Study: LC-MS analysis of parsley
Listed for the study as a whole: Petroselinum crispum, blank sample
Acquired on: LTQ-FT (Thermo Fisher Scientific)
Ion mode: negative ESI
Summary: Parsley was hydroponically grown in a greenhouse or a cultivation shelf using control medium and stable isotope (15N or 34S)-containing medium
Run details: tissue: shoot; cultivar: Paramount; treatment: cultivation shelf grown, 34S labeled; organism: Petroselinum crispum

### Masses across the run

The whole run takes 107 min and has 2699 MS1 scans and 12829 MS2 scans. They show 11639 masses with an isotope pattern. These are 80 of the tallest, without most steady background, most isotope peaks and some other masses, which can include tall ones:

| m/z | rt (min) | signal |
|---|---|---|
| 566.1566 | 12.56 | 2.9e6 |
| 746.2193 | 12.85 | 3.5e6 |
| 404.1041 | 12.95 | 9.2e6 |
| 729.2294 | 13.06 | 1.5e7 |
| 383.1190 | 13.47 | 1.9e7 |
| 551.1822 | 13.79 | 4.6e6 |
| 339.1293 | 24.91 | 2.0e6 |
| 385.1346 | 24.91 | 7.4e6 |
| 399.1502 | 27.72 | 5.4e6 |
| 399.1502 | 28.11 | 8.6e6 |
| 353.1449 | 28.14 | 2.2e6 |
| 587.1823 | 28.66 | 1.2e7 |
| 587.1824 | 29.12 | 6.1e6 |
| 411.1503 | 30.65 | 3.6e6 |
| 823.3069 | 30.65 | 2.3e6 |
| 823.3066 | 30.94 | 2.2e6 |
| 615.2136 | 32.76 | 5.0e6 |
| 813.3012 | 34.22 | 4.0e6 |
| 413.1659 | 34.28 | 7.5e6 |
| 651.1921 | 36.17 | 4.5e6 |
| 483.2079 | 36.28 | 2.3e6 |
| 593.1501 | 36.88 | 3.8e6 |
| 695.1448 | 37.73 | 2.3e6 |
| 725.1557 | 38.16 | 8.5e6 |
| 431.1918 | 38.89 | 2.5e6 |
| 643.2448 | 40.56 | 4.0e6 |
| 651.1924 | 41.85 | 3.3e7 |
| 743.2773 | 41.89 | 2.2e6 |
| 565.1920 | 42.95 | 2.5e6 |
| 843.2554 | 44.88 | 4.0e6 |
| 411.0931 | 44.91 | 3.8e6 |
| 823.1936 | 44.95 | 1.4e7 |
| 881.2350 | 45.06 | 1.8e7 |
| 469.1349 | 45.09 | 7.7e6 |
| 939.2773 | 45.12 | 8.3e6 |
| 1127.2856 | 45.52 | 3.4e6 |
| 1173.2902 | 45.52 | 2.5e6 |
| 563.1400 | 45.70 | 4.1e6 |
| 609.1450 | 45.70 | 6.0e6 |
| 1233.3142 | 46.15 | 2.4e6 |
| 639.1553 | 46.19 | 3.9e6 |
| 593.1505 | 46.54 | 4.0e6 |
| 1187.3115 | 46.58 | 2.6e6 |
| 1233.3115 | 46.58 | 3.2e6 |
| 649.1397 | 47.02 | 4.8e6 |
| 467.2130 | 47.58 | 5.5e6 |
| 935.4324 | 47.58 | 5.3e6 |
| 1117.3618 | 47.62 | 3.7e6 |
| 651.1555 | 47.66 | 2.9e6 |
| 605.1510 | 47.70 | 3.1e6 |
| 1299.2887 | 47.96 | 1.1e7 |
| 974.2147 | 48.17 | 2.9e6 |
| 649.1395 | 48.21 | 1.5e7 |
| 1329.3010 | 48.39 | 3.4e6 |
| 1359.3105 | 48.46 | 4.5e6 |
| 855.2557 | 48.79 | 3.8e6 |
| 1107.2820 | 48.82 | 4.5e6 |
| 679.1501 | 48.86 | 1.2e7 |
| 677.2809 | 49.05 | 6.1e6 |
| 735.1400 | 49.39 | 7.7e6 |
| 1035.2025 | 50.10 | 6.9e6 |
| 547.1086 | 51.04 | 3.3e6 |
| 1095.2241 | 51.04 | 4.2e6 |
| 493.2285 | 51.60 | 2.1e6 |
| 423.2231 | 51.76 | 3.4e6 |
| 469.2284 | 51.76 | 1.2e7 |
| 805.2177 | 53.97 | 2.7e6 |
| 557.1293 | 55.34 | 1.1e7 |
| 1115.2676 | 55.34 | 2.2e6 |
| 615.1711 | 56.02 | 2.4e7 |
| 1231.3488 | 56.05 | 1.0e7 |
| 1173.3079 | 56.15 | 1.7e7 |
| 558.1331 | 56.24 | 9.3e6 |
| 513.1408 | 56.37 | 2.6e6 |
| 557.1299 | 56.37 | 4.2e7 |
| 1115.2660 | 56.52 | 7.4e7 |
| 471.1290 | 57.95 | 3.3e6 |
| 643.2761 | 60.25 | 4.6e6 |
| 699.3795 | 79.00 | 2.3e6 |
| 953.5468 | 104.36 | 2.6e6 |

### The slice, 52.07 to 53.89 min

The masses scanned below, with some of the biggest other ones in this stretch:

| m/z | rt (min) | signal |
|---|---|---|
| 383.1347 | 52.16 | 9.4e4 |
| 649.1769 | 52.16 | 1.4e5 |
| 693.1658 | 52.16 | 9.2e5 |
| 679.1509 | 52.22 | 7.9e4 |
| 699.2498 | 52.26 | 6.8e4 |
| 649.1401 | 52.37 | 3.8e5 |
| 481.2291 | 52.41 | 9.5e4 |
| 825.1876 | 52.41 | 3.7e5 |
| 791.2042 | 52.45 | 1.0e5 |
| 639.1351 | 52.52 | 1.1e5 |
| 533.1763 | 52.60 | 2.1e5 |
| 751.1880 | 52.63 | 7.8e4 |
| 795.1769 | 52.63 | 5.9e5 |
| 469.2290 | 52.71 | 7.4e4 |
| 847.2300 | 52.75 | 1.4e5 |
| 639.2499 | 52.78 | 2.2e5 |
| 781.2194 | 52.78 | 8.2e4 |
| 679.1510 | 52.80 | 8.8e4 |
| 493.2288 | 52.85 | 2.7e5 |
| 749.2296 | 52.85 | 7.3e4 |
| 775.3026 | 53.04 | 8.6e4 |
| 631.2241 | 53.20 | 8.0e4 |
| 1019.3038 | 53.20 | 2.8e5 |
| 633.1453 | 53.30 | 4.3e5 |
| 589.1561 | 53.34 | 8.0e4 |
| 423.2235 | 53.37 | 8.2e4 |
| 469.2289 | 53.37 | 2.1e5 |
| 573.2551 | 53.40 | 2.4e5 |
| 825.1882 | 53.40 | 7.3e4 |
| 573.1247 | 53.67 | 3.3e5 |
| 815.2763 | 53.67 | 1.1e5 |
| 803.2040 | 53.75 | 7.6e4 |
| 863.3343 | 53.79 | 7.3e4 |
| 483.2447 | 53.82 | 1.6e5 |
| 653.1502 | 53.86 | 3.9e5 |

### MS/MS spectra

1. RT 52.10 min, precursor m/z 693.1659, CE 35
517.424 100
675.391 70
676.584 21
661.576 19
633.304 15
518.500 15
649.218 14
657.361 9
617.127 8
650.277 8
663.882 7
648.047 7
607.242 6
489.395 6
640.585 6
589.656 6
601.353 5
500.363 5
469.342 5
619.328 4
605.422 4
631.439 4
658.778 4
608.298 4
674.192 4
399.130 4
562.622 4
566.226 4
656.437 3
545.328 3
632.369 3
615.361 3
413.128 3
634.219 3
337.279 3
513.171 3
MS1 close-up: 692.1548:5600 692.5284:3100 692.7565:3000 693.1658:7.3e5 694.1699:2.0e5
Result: Ion formula probably C31H33O18-. This ion alone may not settle the call. Some main peaks are unassigned, so the spectrum may be mixed.

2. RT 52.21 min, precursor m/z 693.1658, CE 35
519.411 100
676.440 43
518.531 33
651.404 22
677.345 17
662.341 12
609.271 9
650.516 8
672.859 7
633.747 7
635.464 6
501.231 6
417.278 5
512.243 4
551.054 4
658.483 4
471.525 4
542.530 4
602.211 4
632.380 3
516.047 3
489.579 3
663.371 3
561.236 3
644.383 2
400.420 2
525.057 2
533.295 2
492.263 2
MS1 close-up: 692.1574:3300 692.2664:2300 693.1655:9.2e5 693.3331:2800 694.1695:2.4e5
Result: Ion formula probably C31H33O18-. This ion alone may not settle the call. Some main peaks are unassigned, so the spectrum may be mixed.

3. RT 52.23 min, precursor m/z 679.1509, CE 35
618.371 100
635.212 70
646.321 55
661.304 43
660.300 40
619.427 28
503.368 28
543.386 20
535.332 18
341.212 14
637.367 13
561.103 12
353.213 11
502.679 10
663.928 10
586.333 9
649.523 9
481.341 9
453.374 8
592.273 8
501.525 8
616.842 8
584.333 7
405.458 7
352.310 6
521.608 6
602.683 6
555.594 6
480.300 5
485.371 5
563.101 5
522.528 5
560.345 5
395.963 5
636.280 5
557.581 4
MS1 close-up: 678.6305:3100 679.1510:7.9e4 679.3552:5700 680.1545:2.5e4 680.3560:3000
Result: Ion formula probably C30H31O18-. Some main peaks are unassigned, so the spectrum may be mixed.

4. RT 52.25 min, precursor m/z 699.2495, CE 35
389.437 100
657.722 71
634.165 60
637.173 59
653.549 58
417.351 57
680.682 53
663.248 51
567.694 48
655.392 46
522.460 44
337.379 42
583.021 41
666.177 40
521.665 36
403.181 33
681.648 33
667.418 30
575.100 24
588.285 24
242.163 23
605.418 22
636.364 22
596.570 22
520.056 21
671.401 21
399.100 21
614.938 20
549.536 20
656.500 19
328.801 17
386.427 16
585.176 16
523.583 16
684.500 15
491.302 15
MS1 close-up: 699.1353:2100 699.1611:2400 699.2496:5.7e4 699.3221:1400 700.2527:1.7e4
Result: Ion formula probably C32H43O17-. Some main peaks are unassigned, so the spectrum may be mixed.

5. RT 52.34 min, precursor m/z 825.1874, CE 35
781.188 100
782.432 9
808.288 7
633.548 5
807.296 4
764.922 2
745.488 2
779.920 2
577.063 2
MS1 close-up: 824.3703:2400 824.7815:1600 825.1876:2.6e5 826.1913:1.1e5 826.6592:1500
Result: Ion formula probably C39H37O20-.

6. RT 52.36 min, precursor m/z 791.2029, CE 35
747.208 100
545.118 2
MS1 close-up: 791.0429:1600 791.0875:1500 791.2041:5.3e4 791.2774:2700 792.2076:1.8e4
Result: Ion formula probably C36H39O20-. A better scan would help confirm this.

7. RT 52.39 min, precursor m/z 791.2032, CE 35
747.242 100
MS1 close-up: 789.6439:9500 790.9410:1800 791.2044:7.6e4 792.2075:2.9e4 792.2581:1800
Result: Ion formula probably C36H39O20-. A better scan would help confirm this. Some main peaks are unassigned, so the spectrum may be mixed.

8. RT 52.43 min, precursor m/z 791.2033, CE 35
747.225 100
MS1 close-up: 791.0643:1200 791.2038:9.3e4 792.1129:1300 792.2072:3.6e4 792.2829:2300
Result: Ion formula probably C36H39O20-. A better scan would help confirm this.

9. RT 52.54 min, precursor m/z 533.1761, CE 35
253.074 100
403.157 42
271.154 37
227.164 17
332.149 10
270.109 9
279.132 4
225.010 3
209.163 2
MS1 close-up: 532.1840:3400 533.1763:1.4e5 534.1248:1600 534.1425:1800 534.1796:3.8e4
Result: Tentative formulas, best first: C17H33N4O13S- 0.10.

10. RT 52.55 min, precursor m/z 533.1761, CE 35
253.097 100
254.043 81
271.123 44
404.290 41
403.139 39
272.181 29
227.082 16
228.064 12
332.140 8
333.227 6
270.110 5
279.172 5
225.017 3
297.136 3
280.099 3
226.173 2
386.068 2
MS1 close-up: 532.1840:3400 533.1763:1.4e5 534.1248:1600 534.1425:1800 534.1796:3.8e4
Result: Tentative formulas, best first: C17H33N4O13S- 0.10.

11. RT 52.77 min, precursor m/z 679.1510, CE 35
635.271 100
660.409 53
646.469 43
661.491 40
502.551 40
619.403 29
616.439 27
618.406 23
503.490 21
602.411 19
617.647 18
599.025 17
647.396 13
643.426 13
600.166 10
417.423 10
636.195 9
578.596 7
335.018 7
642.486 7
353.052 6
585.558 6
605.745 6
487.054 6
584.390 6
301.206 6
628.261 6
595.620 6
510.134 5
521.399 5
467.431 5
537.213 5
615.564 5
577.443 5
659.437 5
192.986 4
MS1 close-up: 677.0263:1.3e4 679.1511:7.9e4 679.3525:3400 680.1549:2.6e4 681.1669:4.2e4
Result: Ion formula probably C30H31O18-. Some main peaks are unassigned, so the spectrum may be mixed.

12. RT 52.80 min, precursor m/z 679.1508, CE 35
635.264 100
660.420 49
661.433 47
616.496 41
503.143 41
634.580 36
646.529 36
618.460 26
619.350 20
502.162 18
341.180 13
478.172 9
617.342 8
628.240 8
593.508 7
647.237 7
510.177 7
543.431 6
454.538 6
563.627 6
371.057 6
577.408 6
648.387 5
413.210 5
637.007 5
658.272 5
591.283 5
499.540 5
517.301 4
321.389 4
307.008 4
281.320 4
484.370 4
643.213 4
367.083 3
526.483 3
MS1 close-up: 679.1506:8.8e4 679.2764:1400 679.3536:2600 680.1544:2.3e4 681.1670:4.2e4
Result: Ion formula probably C30H31O18-. Some main peaks are unassigned, so the spectrum may be mixed.

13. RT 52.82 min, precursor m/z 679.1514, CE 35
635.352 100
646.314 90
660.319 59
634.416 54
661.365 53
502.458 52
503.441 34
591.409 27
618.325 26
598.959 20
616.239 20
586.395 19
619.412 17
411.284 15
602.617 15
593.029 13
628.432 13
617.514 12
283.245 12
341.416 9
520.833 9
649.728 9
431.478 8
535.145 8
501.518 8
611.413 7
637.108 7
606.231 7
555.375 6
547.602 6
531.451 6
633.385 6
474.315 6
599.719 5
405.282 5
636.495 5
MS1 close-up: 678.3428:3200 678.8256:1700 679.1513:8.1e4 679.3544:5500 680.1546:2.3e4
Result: Ion formula probably C30H31O18-. Some main peaks are unassigned, so the spectrum may be mixed.

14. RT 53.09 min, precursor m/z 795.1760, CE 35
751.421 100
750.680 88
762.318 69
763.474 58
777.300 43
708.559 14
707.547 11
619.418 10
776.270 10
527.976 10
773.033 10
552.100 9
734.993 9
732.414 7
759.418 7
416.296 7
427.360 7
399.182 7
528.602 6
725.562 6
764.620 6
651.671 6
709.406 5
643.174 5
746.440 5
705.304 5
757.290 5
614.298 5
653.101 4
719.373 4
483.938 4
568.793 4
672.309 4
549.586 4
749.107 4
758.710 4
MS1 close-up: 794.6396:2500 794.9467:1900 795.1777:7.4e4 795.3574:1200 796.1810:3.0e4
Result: Ion formula probably C38H35O19-. A better scan would help confirm this. Some main peaks are unassigned, so the spectrum may be mixed.

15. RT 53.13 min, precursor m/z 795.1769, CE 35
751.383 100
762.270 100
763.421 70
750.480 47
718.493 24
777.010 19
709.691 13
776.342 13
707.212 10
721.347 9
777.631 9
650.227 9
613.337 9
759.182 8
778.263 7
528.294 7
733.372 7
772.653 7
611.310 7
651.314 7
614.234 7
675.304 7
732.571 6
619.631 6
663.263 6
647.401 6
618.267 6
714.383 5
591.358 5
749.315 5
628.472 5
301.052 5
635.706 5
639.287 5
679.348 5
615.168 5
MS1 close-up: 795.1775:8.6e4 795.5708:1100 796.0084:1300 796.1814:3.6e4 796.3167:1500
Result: Ion formula probably C38H35O19-. A better scan would help confirm this. Some main peaks are unassigned, so the spectrum may be mixed.

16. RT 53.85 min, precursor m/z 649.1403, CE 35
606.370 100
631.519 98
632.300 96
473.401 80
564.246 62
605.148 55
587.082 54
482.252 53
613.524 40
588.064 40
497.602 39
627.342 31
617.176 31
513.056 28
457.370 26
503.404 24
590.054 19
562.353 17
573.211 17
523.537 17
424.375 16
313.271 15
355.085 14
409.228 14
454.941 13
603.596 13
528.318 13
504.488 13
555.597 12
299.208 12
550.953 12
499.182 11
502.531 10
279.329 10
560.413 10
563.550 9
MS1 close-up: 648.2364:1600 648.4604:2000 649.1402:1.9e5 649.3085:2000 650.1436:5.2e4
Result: Ion formula probably C29H29O17-. Some main peaks are unassigned, so the spectrum may be mixed.

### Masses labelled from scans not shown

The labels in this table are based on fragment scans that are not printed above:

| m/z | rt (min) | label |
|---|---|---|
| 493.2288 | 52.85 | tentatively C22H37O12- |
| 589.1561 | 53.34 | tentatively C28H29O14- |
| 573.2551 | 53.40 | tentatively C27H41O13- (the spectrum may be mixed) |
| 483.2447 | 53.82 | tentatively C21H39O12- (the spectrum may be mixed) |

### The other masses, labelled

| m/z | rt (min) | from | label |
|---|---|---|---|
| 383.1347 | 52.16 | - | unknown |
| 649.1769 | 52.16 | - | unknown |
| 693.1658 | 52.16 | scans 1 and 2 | tentatively C31H33O18- (the spectrum may be mixed) |
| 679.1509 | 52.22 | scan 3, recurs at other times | tentatively C30H31O18- (the spectrum may be mixed) (perhaps background, or a peak's tail) |
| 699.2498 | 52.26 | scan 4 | tentatively C32H43O17- (the spectrum may be mixed) |
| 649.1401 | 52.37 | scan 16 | tentatively C29H29O17- (the spectrum may be mixed) |
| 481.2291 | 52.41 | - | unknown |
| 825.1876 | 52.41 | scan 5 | tentatively C39H37O20- |
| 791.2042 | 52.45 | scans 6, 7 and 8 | tentatively C36H39O20- |
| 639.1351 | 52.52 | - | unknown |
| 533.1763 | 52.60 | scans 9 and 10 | unknown |
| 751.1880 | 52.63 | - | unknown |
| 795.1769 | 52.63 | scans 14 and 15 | tentatively C38H35O19- (the spectrum may be mixed) |
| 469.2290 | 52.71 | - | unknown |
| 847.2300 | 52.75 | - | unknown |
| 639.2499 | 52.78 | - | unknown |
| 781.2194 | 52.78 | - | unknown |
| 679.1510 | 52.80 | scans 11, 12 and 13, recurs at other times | tentatively C30H31O18- (the spectrum may be mixed) (perhaps background, or a peak's tail) |
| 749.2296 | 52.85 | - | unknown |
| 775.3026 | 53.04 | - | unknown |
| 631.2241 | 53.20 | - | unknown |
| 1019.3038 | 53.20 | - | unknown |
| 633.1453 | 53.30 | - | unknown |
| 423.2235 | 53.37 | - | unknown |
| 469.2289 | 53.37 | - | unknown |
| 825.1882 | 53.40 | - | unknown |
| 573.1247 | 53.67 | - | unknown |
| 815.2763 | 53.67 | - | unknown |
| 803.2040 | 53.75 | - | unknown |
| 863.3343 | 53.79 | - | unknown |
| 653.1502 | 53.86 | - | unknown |